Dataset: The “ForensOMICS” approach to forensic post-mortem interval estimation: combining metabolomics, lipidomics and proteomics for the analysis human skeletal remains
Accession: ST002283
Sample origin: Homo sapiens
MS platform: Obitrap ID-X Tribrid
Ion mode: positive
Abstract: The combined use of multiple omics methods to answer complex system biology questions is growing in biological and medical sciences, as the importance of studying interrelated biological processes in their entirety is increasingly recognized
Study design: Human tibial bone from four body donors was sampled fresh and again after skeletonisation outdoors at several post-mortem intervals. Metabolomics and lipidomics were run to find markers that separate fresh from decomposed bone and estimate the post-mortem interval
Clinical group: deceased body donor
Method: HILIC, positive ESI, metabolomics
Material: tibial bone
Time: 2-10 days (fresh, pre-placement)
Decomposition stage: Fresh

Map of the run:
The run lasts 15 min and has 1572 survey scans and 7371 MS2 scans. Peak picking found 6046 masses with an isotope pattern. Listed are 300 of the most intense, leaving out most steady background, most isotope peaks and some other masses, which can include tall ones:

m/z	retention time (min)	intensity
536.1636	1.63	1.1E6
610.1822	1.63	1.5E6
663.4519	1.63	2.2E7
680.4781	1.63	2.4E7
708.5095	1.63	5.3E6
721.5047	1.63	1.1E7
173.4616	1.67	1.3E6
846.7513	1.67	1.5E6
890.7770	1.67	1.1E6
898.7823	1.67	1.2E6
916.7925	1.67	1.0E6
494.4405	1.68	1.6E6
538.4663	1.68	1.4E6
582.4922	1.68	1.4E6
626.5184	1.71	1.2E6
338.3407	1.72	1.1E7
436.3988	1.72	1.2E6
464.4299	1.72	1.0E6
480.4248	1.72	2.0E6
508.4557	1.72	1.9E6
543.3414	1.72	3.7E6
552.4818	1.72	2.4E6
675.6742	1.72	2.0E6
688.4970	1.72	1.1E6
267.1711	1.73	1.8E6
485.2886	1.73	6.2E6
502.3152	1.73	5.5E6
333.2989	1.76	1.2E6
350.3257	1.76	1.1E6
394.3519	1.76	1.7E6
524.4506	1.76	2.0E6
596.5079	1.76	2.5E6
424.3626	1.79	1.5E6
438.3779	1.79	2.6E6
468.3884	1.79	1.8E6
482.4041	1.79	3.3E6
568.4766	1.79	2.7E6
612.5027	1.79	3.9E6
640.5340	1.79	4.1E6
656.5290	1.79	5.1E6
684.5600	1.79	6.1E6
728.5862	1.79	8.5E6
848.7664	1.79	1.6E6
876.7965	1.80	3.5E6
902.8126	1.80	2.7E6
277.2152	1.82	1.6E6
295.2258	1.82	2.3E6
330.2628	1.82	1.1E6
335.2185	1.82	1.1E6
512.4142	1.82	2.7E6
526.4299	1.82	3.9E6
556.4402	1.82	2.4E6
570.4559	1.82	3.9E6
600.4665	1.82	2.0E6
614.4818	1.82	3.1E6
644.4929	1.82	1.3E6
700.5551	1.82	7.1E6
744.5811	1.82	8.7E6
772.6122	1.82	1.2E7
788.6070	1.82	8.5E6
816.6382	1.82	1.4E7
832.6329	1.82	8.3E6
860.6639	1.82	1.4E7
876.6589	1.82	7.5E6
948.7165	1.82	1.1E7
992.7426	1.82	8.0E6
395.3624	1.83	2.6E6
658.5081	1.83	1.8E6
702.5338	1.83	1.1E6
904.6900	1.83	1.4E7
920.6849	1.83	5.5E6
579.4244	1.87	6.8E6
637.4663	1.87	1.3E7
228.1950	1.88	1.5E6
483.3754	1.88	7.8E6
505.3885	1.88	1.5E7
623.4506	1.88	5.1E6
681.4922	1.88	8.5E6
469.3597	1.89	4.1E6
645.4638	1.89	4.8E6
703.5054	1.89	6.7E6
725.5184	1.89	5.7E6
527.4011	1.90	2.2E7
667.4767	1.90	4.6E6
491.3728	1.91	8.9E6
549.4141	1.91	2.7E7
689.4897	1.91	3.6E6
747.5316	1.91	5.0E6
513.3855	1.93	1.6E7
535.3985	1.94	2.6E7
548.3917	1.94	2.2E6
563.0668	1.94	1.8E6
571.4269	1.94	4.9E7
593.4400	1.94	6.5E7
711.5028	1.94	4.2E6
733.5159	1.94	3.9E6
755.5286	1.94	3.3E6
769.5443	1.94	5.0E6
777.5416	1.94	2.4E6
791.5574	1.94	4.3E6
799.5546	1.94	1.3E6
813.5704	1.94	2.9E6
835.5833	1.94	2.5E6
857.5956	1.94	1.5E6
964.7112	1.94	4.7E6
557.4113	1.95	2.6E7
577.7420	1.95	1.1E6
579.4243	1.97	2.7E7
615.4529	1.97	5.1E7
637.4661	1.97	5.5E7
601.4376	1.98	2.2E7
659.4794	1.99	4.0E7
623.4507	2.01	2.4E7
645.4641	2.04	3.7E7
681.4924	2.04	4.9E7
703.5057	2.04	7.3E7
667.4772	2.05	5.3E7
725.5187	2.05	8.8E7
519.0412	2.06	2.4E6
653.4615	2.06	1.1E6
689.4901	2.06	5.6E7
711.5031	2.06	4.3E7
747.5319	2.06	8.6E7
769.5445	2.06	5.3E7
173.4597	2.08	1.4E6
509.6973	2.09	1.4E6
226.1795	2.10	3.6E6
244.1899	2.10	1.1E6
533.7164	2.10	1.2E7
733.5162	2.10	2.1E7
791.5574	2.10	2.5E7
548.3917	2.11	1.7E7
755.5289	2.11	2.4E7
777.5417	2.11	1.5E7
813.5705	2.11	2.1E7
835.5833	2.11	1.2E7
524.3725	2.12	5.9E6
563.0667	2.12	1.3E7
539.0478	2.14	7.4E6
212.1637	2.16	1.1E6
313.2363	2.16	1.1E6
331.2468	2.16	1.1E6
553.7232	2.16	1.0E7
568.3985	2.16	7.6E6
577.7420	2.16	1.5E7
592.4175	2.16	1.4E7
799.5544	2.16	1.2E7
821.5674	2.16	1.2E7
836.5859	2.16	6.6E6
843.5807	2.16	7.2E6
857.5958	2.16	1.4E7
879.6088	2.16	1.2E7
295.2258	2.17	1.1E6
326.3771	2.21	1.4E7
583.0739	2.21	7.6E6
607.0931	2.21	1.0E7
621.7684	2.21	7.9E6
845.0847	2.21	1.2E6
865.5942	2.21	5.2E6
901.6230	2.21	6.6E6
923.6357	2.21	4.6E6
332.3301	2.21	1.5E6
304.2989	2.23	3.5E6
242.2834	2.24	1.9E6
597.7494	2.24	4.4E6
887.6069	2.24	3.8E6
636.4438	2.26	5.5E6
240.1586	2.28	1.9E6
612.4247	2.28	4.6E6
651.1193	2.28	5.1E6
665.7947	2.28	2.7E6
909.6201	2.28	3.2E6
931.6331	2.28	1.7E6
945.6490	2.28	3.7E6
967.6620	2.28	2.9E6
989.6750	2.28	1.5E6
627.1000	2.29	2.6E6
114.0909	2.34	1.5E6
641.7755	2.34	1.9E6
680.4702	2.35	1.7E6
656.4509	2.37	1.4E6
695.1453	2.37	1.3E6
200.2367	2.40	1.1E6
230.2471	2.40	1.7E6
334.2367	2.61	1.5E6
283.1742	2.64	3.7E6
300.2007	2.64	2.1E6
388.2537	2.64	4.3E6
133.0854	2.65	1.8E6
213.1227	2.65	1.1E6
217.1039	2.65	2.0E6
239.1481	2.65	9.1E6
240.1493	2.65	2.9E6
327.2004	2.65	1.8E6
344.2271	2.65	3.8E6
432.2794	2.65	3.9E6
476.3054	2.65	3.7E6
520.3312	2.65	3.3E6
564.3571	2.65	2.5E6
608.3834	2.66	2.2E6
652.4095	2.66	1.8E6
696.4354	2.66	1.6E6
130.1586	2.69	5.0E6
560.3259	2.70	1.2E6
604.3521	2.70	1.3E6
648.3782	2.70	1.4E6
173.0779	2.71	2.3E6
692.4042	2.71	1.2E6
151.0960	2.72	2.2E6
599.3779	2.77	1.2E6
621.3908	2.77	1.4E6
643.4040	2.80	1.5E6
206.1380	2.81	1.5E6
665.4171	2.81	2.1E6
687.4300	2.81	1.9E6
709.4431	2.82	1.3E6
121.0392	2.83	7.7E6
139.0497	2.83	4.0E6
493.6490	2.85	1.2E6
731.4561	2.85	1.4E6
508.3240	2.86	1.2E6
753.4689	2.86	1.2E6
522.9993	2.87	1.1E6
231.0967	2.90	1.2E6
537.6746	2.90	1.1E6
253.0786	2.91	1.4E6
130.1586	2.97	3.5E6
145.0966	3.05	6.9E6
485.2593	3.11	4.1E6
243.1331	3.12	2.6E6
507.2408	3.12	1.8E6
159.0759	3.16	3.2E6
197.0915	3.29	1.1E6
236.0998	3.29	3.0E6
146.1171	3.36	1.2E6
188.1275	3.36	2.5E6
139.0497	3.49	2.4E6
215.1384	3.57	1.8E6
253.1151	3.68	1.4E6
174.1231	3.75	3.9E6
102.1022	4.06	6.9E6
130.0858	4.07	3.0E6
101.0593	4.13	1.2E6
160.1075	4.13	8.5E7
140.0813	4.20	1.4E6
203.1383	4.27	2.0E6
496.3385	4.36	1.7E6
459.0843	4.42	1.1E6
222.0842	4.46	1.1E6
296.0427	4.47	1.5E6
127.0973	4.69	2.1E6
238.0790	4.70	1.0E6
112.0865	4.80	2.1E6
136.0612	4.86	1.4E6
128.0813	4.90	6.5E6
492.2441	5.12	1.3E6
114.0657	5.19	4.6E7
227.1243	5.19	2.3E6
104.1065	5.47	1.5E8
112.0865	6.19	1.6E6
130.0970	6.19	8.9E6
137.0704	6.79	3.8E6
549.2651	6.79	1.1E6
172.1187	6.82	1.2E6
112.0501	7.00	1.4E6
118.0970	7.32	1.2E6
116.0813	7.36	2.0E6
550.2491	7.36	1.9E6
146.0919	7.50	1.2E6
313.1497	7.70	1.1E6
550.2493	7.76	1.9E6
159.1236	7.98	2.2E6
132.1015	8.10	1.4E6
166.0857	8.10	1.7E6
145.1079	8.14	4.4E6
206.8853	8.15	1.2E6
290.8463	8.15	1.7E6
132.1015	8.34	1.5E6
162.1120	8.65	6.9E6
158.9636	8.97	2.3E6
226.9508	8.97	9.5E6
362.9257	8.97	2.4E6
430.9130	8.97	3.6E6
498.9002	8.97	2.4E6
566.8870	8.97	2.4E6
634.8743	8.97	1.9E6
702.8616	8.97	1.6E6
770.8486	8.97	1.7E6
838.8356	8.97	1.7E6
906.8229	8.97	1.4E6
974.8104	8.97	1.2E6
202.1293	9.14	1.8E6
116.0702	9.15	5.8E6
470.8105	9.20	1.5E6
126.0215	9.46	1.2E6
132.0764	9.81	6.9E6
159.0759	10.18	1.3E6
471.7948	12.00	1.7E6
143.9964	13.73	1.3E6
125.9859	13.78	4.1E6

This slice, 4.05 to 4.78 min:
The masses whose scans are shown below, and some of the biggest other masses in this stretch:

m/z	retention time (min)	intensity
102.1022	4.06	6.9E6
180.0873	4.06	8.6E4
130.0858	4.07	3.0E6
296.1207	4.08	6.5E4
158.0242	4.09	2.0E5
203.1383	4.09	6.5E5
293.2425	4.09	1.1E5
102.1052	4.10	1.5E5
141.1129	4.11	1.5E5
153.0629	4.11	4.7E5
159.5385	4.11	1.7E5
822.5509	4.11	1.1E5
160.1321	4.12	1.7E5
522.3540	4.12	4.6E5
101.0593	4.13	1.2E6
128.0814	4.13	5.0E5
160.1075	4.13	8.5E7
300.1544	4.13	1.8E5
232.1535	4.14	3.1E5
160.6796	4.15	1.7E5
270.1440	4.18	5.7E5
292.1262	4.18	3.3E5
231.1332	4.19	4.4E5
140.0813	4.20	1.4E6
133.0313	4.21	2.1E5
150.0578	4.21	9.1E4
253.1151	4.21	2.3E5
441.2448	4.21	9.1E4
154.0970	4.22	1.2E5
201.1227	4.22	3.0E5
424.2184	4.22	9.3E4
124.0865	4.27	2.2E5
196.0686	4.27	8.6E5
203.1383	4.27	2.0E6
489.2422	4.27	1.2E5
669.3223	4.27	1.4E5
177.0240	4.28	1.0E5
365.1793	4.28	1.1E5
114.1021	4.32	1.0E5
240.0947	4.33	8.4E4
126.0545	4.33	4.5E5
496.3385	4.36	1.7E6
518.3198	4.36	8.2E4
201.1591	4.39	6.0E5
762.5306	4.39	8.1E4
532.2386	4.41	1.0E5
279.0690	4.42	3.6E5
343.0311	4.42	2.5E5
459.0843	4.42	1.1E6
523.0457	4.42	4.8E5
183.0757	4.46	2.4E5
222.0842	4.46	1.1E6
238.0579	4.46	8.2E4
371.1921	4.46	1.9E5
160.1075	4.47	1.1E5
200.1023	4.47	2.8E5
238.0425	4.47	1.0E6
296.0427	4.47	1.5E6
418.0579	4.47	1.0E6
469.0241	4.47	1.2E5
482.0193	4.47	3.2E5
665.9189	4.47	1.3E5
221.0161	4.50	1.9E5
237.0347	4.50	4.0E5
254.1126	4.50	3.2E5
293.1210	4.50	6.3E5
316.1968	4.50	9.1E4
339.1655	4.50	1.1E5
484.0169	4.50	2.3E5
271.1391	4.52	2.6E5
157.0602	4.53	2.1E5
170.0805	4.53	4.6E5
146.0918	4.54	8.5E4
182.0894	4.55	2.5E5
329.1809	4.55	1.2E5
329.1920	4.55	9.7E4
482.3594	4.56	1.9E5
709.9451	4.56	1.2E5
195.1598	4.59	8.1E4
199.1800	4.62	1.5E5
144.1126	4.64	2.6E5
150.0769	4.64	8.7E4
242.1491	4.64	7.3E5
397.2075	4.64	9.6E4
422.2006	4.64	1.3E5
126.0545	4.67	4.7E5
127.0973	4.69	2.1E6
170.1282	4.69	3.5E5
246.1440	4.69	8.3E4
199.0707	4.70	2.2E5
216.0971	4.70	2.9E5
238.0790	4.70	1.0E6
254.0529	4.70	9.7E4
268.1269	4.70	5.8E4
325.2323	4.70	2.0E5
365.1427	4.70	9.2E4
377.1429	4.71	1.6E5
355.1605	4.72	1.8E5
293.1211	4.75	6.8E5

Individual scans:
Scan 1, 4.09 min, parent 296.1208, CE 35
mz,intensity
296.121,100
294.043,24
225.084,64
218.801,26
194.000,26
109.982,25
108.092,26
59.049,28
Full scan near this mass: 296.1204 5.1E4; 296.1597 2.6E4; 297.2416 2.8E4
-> Tentative composition C17H18N3S+. This scan alone may not settle the call.

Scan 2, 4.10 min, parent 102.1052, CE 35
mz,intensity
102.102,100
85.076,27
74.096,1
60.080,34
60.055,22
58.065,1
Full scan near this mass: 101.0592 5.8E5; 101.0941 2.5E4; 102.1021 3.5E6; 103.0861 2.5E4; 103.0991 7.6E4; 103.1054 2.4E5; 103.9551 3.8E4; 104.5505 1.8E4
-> No formula scored well. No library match. The spectrum may be mixed.

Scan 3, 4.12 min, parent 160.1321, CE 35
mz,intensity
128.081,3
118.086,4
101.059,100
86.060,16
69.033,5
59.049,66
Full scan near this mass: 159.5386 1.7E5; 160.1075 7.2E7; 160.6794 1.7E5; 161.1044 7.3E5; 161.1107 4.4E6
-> Ion formula C8H18NO2+; adduct and structure open. May be an in-source fragment. (p = 1.00).
Peak formulas, by exact mass:
118.086 C5H12NO2+
101.059 C5H9O2+
86.060 C4H8NO+
69.033 C4H5O+
59.049 C3H7O+

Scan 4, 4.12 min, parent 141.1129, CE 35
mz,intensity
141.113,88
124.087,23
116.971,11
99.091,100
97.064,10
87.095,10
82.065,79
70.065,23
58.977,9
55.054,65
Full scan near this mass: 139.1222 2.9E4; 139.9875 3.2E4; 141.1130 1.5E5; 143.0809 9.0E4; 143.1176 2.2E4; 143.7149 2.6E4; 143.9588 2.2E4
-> [M+H]+ of C6H12N4; best candidate, uncertain: 2-(4-cyanobutyl)guanidine, N#CCCCCN=C(N)N. (p = 0.67).
Peak formulas, by exact mass:
141.113 precursor
124.087 C6H10N3+
99.091 C5H11N2+
82.065 C5H8N+
70.065 C4H8N+
55.054 C4H7+
Chance of each structure for C6H12N4 [M+H]+:
2-(4-cyanobutyl)guanidine, N#CCCCCN=C(N)N, p=0.67
something else, p=0.33

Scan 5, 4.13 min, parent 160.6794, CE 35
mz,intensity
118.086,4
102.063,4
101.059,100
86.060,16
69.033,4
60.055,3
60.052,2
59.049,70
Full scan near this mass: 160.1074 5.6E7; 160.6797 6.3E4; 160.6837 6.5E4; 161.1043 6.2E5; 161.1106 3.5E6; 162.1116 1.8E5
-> No formula scored well. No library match. The spectrum may be mixed.

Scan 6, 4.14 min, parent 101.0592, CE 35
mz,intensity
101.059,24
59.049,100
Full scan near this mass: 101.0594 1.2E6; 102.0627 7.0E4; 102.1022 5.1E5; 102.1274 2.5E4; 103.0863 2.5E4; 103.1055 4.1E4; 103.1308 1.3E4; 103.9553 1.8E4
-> Ion formula C5H9O2+; adduct and structure open. May be an in-source fragment. (p = 0.98).
Peak formulas, by exact mass:
101.059 precursor
59.049 C3H7O+

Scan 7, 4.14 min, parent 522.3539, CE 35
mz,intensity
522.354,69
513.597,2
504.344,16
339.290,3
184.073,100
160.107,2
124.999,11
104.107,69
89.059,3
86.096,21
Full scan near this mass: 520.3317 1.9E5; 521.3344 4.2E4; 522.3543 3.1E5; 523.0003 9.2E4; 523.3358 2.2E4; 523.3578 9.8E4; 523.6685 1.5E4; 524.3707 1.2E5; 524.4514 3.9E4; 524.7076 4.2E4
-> lysophosphatidylcholine; LPC 18:1; C26H52NO7P; [M+H]+. The chain is known only by its carbons and double bonds.
Peak formulas, by exact mass:
522.354 precursor
504.344 C26H51NO6P+
184.073 C5H15NO4P+
124.999 C2H6O4P+
104.107 C5H14NO+
86.096 C5H12N+

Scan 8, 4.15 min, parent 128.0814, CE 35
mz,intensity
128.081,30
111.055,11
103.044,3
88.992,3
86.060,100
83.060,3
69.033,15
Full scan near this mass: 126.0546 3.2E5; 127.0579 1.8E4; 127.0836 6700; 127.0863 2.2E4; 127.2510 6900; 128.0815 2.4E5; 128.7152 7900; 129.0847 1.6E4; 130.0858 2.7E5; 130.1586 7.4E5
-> Ion formula C5H10N3O+; adduct and structure open. (p = 1.00).
Peak formulas, by exact mass:
128.081 precursor
111.055 C5H7N2O+
86.060 C4H8NO+
69.033 C4H5O+

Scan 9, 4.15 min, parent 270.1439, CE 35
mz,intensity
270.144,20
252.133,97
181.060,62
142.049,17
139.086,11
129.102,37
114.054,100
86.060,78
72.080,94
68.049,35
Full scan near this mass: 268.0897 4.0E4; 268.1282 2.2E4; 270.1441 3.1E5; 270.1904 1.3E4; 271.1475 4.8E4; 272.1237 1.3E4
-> Ion C12H20N3O4+, likely [M+H]+ of C12H19N3O4; structure open. (p = 0.98). Class: Carboxylic acids and derivatives.
Peak formulas, by exact mass:
270.144 precursor
252.133 C12H18N3O3+
181.060 C8H9N2O3+
142.049 C6H8NO3+
139.086 C7H11N2O+
129.102 C6H13N2O+
114.054 C5H8NO2+
86.060 C4H8NO+
72.080 C4H10N+
68.049 C4H6N+

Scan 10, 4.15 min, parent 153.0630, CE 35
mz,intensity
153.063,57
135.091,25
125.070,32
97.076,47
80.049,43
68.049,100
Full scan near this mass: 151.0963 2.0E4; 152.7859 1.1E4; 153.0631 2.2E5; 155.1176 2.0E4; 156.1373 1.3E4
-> Ion formula C5H10N2NaO2+; adduct and structure open. Another ion of the same compound would help confirm this. (p = 0.94).
Peak formulas, by exact mass:
153.063 precursor
80.049 C5H6N+
68.049 C4H6N+

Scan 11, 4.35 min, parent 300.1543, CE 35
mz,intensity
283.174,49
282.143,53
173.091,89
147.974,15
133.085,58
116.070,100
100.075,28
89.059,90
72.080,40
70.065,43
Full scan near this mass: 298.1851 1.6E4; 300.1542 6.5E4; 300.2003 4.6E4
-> Ion C13H22N3O5+, likely [M+H]+ of C13H21N3O5; structure open. (p = 0.98). Class: Carboxylic acids and derivatives.
Peak formulas, by exact mass:
282.143 C13H20N3O4+
173.091 C7H13N2O3+
133.085 C6H13O3+
116.070 C5H10NO2+
100.075 C5H10NO+
89.059 C4H9O2+
72.080 C4H10N+
70.065 C4H8N+
Chance of each structure for C13H21N3O5 [M+H]+:
CC(C)C(NC=O)C(=O)NCC(=O)N1CCCC1C(=O)O (in silico), p=0.17
something else, p=0.83

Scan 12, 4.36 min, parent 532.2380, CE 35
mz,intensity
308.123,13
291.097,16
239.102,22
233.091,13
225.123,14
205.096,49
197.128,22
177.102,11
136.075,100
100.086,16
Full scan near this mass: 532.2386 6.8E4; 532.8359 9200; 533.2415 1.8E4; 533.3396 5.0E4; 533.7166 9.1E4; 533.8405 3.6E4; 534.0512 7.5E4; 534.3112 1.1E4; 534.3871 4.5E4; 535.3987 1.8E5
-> Ion C25H34N5O8+, likely [M+H]+ of C25H33N5O8; structure open. (p = 0.93). Class: Polypeptides.
Peak formulas, by exact mass:
308.123 C14H18N3O5+
291.097 C14H15N2O5+
239.102 C11H15N2O4+
233.091 C12H13N2O3+
225.123 C11H17N2O3+
205.096 C11H13N2O2+
197.128 C10H17N2O2+
177.102 C10H13N2O+
136.075 C8H10NO+
100.086 C4H10N3+
Chance of each structure for C25H33N5O8 [M+H]+:
C=C(NC(=O)C(CC(C)C)NC(=O)C1CCC(=O)N1)C(=O)NC(Cc1ccc(O)cc1)C(=O)NCC(=O)O (in silico), p=0.09
C=C(NC(=O)C(NC(=O)C1CCC(=O)N1)C(C)CC)C(=O)NC(Cc1ccc(O)cc1)C(=O)NCC(=O)O (in silico), p=0.08
something else, p=0.83

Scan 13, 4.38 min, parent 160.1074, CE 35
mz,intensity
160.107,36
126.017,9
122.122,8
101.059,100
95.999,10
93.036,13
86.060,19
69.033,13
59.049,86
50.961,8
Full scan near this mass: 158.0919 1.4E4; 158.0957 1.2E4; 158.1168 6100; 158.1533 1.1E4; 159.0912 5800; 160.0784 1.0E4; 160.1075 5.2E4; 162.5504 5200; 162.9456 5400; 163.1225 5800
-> Ion C6H14N3O2+, likely [M+H]+ of C6H13N3O2; structure open. (p = 0.98). Class: Carboxylic acids and derivatives.
Peak formulas, by exact mass:
160.107 precursor
101.059 C5H9O2+
86.060 C4H8NO+
69.033 C4H5O+
59.049 C3H7O+
Chance of each structure for C6H13N3O2 [M+H]+:
Guanidinobutyric acid methyl ester, COC(=O)CCCNC(=N)N, p=0.48
something else, p=0.52

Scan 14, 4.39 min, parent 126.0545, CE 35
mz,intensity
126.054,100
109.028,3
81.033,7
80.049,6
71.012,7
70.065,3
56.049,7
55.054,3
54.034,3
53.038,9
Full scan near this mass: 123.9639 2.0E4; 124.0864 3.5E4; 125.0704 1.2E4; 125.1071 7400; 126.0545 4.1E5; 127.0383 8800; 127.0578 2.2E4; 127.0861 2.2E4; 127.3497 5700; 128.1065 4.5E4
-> Ion formula C6H8NO2+; adduct and structure open. (p = 1.00).
Peak formulas, by exact mass:
126.054 precursor
109.028 C6H5O2+
81.033 C5H5O+
80.049 C5H6N+
71.012 C3H3O2+
70.065 C4H8N+
56.049 C3H6N+
55.054 C4H7+
54.034 C3H4N+
53.038 C4H5+

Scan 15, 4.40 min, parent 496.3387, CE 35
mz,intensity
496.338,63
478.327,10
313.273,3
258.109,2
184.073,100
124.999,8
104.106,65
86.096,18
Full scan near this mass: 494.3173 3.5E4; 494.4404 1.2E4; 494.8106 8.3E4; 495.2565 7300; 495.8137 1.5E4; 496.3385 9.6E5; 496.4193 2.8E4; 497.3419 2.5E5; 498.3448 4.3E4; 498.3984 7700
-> Lipid: LPC 16:0 (C24H50NO7P, [M+H]+).
Peak formulas, by exact mass:
496.338 precursor
478.327 C24H49NO6P+
184.073 C5H15NO4P+
124.999 C2H6O4P+
104.106 C5H14NO+
86.096 C5H12N+

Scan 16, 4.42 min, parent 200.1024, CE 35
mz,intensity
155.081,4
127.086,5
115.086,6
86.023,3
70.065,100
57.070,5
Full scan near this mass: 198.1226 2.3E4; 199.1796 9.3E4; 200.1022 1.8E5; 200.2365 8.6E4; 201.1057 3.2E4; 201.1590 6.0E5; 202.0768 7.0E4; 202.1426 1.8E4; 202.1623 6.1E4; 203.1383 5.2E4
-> Ion C8H14N3O3+, likely [M+H]+ of C8H13N3O3; structure open. (p = 0.97). Class: Carboxylic acids and derivatives.
Peak formulas, by exact mass:
155.081 C7H11N2O2+
127.086 C6H11N2O+
115.086 C5H11N2O+
70.065 C4H8N+
57.070 C4H9+
Chance of each structure for C8H13N3O3 [M+H]+:
1-(2-formamidoacetyl)pyrrolidine-2-carboxamide, NC(=O)C1CCCN1C(=O)CNC=O, p=0.42
something else, p=0.58

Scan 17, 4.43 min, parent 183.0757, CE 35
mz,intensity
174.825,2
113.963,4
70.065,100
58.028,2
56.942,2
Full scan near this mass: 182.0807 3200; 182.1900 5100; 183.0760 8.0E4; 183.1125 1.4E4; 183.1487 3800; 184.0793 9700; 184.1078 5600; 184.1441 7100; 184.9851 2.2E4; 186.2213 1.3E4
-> Ion formula C8H11N2O3+; adduct and structure open. (p = 0.99).
Peak formulas, by exact mass:
70.065 C4H8N+

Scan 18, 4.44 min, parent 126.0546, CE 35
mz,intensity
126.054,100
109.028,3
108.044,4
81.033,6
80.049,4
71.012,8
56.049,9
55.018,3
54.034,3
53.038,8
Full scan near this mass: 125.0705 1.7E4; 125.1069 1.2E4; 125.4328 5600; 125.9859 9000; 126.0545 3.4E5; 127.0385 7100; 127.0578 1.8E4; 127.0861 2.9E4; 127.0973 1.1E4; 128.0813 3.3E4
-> Ion formula C6H8NO2+; adduct and structure open. (p = 1.00).
Peak formulas, by exact mass:
126.054 precursor
109.028 C6H5O2+
108.044 C6H6NO+
81.033 C5H5O+
80.049 C5H6N+
71.012 C3H3O2+
56.049 C3H6N+
55.018 C3H3O+
54.034 C3H4N+
53.038 C4H5+

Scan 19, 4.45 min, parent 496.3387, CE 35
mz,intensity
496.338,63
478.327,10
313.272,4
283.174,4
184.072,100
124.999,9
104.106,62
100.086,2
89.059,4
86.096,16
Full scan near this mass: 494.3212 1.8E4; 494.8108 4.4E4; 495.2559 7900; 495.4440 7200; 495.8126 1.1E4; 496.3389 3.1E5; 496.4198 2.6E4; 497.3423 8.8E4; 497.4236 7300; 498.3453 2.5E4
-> [M+H]+ of LPC 16:0, C24H50NO7P (rule-based lipid annotation). The spectrum gives chain length, not branching or attachment site.
Peak formulas, by exact mass:
496.338 precursor
478.327 C24H49NO6P+
184.072 C5H15NO4P+
124.999 C2H6O4P+
104.106 C5H14NO+
86.096 C5H12N+

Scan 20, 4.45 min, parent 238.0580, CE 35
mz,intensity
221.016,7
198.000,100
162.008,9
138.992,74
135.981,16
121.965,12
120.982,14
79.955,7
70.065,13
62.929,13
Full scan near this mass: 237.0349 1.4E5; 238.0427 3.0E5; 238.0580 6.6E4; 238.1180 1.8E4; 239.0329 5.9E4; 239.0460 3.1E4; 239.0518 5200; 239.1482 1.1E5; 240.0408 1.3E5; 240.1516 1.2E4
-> Appears at about the same time as scan 16, and the two masses fit one molecule, C8H13N3O3, as [M+H]+ there and [M+K]+ here. So this ion is probably C8H13KN3O3+.

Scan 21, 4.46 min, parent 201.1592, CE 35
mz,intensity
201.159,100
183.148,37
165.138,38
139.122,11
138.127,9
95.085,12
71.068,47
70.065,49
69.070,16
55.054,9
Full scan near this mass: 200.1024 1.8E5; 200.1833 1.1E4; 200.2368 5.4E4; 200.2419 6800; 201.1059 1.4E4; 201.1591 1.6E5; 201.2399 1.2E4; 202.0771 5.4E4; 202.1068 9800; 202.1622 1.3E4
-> Ion formula C10H21N2O2+; adduct and structure open. (p = 0.95).
Peak formulas, by exact mass:
201.159 precursor
183.148 C10H19N2O+
165.138 C10H17N2+
139.122 C8H15N2+
138.127 C9H16N+
95.085 C7H11+
70.065 C4H8N+
69.070 C5H9+
55.054 C4H7+

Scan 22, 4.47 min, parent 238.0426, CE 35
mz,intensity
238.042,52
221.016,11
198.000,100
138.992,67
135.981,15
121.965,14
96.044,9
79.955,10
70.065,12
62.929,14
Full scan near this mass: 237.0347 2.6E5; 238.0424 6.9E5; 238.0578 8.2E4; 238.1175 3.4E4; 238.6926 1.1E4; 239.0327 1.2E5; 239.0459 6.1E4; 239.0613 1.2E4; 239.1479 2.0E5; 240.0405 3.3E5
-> Precursor loses NH3 to 221.016. No formula scored well. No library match.

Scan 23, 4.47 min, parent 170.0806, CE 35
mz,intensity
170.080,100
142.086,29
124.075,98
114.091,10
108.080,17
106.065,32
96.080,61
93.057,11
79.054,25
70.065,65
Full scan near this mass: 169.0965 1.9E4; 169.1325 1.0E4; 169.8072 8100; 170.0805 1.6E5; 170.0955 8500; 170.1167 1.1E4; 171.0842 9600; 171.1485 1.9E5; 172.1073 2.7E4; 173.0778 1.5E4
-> Ion formula C8H12NO3+; adduct and structure open. (p = 1.00).
Peak formulas, by exact mass:
170.080 precursor
142.086 C7H12NO2+
124.075 C7H10NO+
114.091 C6H12NO+
108.080 C7H10N+
106.065 C7H8N+
96.080 C6H10N+
93.057 C6H7N+•
79.054 C6H7+
70.065 C4H8N+
Chance of each structure for C8H11NO3 [M+H]+:
CC1OC(=O)C2CCCN2C1=O, p=0.13
something else, p=0.87

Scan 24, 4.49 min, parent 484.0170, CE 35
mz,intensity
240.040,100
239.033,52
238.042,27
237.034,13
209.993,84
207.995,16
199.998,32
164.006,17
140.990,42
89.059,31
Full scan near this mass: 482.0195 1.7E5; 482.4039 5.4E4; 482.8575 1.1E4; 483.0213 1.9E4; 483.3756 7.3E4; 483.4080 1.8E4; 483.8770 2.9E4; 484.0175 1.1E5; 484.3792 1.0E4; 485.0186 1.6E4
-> No formula scored well. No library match. The spectrum may be mixed.

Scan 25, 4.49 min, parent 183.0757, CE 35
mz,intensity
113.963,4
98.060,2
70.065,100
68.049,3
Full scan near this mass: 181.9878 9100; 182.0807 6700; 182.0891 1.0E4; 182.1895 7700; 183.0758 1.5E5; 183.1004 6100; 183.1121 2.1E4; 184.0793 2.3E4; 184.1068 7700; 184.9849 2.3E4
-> Ion formula C8H11N2O3+; adduct and structure open. (p = 0.98).
Peak formulas, by exact mass:
70.065 C4H8N+

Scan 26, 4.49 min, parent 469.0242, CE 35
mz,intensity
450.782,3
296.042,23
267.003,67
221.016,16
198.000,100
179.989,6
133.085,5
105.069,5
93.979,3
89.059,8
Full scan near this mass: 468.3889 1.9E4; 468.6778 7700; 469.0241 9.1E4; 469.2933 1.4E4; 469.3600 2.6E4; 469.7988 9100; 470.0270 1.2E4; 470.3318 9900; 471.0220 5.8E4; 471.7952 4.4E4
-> Tentative formulas, best first: C10H19N2O15P2+ 0.09. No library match.

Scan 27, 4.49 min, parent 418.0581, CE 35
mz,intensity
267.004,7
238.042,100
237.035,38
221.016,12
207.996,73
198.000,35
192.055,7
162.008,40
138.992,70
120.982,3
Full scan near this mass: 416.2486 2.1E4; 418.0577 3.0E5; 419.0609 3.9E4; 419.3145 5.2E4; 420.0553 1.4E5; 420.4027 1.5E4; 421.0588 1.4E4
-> Reads as metal adduct ion. (p = 0.74)

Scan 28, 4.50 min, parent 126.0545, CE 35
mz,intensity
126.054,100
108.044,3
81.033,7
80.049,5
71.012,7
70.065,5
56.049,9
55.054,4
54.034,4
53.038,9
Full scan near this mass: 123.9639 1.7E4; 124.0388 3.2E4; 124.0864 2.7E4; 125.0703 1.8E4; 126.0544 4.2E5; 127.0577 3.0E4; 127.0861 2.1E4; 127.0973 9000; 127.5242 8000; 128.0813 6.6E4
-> Ion formula C6H8NO2+; adduct and structure open. (p = 1.00).
Peak formulas, by exact mass:
126.054 precursor
108.044 C6H6NO+
81.033 C5H5O+
80.049 C5H6N+
71.012 C3H3O2+
70.065 C4H8N+
56.049 C3H6N+
55.054 C4H7+
54.034 C3H4N+
53.038 C4H5+

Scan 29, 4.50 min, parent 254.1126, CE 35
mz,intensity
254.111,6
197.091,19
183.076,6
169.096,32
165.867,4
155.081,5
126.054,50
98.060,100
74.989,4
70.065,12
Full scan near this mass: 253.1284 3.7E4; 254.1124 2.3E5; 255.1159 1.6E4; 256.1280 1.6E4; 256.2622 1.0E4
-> Ion formula C11H16N3O4+; adduct and structure open. (p = 0.99). Class: Carboxylic acids and derivatives.
Peak formulas, by exact mass:
254.111 precursor
197.091 C9H13N2O3+
183.076 C8H11N2O3+
169.096 C8H13N2O2+
155.081 C7H11N2O2+
126.054 C6H8NO2+
98.060 C5H8NO+
70.065 C4H8N+

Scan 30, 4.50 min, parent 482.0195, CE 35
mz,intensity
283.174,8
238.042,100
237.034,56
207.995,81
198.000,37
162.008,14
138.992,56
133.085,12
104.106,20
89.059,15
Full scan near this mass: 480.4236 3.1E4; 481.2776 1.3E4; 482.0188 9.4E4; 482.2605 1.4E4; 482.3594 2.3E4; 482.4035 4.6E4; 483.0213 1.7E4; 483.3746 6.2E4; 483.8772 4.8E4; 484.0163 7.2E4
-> No formula scored well. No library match.

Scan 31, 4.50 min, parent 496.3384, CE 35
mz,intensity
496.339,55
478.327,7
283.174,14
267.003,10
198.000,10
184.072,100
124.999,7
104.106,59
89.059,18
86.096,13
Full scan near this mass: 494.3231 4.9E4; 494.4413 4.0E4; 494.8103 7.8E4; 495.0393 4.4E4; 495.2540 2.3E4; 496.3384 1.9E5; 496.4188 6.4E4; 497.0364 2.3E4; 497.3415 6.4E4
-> Level 3: LPC 16:0 | C24H50NO7P | [M+H]+.
Peak formulas, by exact mass:
496.339 precursor
478.327 C24H49NO6P+
184.072 C5H15NO4P+
124.999 C2H6O4P+
104.106 C5H14NO+
86.096 C5H12N+

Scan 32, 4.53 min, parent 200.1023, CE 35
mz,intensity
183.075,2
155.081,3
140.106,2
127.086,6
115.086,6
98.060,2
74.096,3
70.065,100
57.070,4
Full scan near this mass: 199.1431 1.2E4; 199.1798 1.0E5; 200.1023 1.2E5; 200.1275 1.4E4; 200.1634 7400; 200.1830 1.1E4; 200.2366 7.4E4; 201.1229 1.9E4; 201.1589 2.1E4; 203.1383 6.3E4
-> Ion C8H14N3O3+, likely [M+H]+ of C8H13N3O3; structure open. (p = 0.96). Class: Carboxylic acids and derivatives.
Peak formulas, by exact mass:
127.086 C6H11N2O+
115.086 C5H11N2O+
70.065 C4H8N+
Chance of each structure for C8H13N3O3 [M+H]+:
1-(2-formamidoacetyl)pyrrolidine-2-carboxamide, NC(=O)C1CCCN1C(=O)CNC=O, p=0.42
something else, p=0.58

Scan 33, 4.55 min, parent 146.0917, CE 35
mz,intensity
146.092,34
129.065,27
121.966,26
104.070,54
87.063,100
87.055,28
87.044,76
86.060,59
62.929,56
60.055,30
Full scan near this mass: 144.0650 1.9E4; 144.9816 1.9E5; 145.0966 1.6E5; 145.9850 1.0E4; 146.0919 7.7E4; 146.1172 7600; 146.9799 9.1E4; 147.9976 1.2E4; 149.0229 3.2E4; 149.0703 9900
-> Ion C5H12N3O2+, likely [M+H]+ of C5H11N3O2; structure open. (p = 0.98). Class: Carboxylic acids and derivatives.
Peak formulas, by exact mass:
146.092 precursor
129.065 C5H9N2O2+
104.070 C4H10NO2+
87.055 C3H7N2O+
87.044 C4H7O2+
86.060 C4H8NO+

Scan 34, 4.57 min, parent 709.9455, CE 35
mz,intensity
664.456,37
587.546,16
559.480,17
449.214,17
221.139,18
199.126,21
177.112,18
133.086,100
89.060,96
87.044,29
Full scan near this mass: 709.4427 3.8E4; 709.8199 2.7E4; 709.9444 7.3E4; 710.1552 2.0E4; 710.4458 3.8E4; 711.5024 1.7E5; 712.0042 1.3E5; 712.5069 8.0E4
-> No formula scored well. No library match. The spectrum may be mixed.

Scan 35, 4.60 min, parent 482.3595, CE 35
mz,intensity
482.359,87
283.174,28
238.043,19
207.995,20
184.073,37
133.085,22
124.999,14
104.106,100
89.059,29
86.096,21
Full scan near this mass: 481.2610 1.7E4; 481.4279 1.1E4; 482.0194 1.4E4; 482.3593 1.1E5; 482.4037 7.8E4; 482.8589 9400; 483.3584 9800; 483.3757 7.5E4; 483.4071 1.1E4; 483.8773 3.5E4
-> Ion C24H53NO6P+, likely [M+H]+ of C24H52NO6P; structure open. (p = 0.92). Class: Glycerophospholipids.
Peak formulas, by exact mass:
482.359 precursor
184.073 C5H15NO4P+
124.999 C2H6O4P+
104.106 C5H14NO+
86.096 C5H12N+

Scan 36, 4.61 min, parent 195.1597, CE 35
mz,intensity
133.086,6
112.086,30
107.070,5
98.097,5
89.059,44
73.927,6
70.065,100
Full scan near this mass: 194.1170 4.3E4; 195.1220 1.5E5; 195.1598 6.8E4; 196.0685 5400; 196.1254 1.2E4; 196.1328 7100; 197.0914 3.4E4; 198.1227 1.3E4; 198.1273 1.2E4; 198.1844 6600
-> Tentative composition C10H19N4+. (p = 0.78) The spectrum may be mixed.
Peak formulas, by exact mass:
112.086 C5H10N3+
70.065 C4H8N+

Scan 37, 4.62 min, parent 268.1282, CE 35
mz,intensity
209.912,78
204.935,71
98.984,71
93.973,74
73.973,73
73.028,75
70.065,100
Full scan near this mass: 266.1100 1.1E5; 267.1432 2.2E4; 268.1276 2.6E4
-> Tentative composition C12H18N3O4+. This scan alone may not settle the call. Some main peaks are unassigned, so the spectrum may be mixed.

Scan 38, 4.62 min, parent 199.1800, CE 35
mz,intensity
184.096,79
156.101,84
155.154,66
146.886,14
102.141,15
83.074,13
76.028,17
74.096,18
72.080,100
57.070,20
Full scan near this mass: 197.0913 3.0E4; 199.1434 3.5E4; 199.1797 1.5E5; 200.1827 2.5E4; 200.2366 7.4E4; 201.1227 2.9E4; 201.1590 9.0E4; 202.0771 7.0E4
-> Ion formula C11H23N2O+; adduct and structure open. Another ion of the same compound would help confirm this.

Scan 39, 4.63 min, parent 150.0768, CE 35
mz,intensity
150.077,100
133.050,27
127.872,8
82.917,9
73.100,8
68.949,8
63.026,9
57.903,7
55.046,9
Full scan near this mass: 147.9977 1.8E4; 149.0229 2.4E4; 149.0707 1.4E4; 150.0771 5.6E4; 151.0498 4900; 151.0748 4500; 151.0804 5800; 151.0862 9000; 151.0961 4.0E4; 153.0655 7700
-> Ion C6H8N5+, likely [M+H]+ of C6H7N5; structure open.

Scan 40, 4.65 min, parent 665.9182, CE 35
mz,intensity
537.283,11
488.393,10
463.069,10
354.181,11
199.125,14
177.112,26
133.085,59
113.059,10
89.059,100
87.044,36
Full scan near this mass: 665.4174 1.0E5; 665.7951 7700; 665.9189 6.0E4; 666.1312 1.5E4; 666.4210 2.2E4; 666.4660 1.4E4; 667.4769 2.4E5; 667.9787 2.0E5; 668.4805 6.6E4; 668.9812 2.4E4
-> No formula scored well. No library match. The spectrum may be mixed.

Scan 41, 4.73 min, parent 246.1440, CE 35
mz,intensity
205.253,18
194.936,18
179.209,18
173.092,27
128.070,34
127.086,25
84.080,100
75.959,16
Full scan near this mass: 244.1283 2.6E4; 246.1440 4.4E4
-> Tentative composition C10H20N3O4+. (p = 0.87). Class: Carboxylic acids and derivatives.
Peak formulas, by exact mass:
173.092 C7H13N2O3+
128.070 C6H10NO2+
127.086 C6H11N2O+
84.080 C5H10N+

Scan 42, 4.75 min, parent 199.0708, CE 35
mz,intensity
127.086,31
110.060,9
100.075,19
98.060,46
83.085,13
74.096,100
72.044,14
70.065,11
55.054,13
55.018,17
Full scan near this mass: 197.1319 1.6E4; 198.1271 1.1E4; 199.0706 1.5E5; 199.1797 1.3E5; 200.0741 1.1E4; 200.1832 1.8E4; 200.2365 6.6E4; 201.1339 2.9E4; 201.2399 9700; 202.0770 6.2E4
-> Ion formula C8H11N2O4+; adduct and structure open. Another ion of the same compound would help confirm this. (p = 0.97).
Peak formulas, by exact mass:
127.086 C6H11N2O+
110.060 C6H8NO+
100.075 C5H10NO+
98.060 C5H8NO+
83.085 C6H11+
72.044 C3H6NO+
70.065 C4H8N+
55.054 C4H7+
55.018 C3H3O+

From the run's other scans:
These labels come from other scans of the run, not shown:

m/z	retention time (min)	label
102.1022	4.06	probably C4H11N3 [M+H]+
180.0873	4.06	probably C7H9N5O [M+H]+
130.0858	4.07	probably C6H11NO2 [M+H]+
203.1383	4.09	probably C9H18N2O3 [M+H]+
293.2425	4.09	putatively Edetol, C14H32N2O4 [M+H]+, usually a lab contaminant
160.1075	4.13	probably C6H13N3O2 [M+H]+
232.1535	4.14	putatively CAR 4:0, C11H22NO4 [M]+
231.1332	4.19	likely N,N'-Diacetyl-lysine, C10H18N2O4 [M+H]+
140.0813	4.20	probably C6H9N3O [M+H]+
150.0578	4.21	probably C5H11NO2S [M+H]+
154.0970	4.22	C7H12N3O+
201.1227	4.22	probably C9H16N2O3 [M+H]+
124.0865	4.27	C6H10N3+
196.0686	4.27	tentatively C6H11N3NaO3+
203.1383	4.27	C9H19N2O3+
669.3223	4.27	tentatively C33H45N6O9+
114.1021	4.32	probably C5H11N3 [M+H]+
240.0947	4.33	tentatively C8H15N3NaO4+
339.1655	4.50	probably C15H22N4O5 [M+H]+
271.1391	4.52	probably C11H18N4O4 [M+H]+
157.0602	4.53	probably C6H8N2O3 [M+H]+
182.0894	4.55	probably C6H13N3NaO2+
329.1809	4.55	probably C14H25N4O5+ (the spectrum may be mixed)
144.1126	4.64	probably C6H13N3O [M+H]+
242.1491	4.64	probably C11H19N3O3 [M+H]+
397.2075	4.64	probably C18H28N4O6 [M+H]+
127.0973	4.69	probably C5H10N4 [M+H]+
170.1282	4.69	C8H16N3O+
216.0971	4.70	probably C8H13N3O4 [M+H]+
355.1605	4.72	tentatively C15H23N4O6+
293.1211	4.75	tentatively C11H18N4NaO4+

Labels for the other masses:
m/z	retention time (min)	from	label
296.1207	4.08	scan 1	tentatively C17H18N3S+
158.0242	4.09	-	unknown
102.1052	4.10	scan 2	unknown
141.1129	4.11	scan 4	tentatively 2-(4-cyanobutyl)guanidine, C6H12N4 [M+H]+
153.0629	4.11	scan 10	probably C5H10N2NaO2+
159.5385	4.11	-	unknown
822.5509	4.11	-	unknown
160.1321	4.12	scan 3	C8H18NO2+
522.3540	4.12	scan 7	LPC 18:1, C26H52NO7P [M+H]+
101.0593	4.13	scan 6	probably C5H9O2+
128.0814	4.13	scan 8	C5H10N3O+
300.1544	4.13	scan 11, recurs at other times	probably C13H21N3O5 [M+H]+ (perhaps background, or a peak's tail)
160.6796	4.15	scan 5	unknown
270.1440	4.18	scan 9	probably C12H19N3O4 [M+H]+
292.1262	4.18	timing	probably [M+Na]+ of the molecule that gives 270.1440 (C12H19N3O4)
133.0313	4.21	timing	probably [M+H-NH3]+ of the molecule that gives 150.0578 (C5H11NO2S)
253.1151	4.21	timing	probably [M+Na]+ of the molecule that gives 231.1332 (likely N,N'-Diacetyl-lysine)
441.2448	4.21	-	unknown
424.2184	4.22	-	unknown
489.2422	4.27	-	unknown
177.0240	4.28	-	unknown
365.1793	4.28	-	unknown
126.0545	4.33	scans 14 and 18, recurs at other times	C6H8NO2+ (perhaps background, or a peak's tail)
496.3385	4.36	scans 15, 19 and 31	LPC 16:0, C24H50NO7P [M+H]+
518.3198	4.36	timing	probably [M+Na]+ of the molecule that gives 496.3385 (LPC 16:0)
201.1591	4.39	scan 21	C10H21N2O2+
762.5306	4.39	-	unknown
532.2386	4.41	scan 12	probably C25H33N5O8 [M+H]+
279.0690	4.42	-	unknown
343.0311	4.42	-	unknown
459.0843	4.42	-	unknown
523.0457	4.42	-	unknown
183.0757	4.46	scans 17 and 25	C8H11N2O3+
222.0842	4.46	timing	probably [M+Na]+ of the molecule that gives 200.1023 (C8H13N3O3)
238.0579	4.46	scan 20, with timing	probably [M+K]+ of the molecule that gives 200.1023 (C8H13N3O3)
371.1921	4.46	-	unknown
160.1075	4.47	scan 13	probably C6H13N3O2 [M+H]+
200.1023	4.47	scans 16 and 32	probably C8H13N3O3 [M+H]+
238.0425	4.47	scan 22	unknown
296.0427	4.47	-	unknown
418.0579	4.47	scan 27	probably a metal adduct ion
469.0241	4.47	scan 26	unknown
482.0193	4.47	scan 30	unknown
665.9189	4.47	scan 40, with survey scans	probably an isotope peak of 665.4171
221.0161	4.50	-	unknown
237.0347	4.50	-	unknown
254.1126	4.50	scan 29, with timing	probably [M+H-NH3]+ of the molecule that gives 271.1391 (C11H18N4O4)
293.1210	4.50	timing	probably [M+Na]+ of the molecule that gives 271.1391 (C11H18N4O4)
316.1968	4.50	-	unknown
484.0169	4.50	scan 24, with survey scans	probably an isotope peak of 482.0193
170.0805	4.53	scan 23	C8H12NO3+
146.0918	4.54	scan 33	probably C5H11N3O2 [M+H]+
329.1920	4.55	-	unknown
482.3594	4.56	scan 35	probably C24H52NO6P [M+H]+
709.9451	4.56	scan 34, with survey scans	probably an isotope peak of 709.4431
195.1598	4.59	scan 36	tentatively C10H19N4+ (the spectrum may be mixed)
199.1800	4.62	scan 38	probably C11H23N2O+
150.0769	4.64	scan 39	probably C6H7N5 [M+H]+
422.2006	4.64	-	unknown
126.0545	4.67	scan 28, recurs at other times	C6H8NO2+ (perhaps background, or a peak's tail)
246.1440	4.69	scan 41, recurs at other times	tentatively C10H20N3O4+ (perhaps background, or a peak's tail)
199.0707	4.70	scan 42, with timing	probably [M+H-NH3]+ of the molecule that gives 216.0971 (C8H13N3O4)
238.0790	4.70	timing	probably [M+Na]+ of the molecule that gives 216.0971 (C8H13N3O4)
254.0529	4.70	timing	probably [M+K]+ of the molecule that gives 216.0971 (C8H13N3O4)
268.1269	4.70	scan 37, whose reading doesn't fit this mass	unknown
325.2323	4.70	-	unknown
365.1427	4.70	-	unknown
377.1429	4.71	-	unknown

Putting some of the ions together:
- At 4.18 min, 2 masses probably come from one molecule, C12H19N3O4: 270.1440 [M+H]+ and 292.1262 [M+Na]+.
- At 4.19 min, 2 masses probably come from one molecule, likely N,N'-Diacetyl-lysine (C10H18N2O4): 231.1332 [M+H]+ and 253.1151 [M+Na]+.
- At 4.21 min, 2 masses probably come from one molecule, C5H11NO2S: 150.0578 [M+H]+ and 133.0313 [M+H-NH3]+.
- At 4.36 min, 2 masses probably come from one molecule, LPC 16:0 (C24H50NO7P): 496.3385 [M+H]+ and 518.3198 [M+Na]+.
- At 4.47 min, 3 masses probably come from one molecule, C8H13N3O3: 200.1023 [M+H]+, 222.0842 [M+Na]+ and 238.0579 [M+K]+.
- At 4.52 min, 3 masses probably come from one molecule, C11H18N4O4: 271.1391 [M+H]+, 293.1210 [M+Na]+ and 254.1126 [M+H-NH3]+.
- At 4.70 min, 4 masses probably come from one molecule, C8H13N3O4: 216.0971 [M+H]+, 238.0790 [M+Na]+, 254.0529 [M+K]+ and 199.0707 [M+H-NH3]+.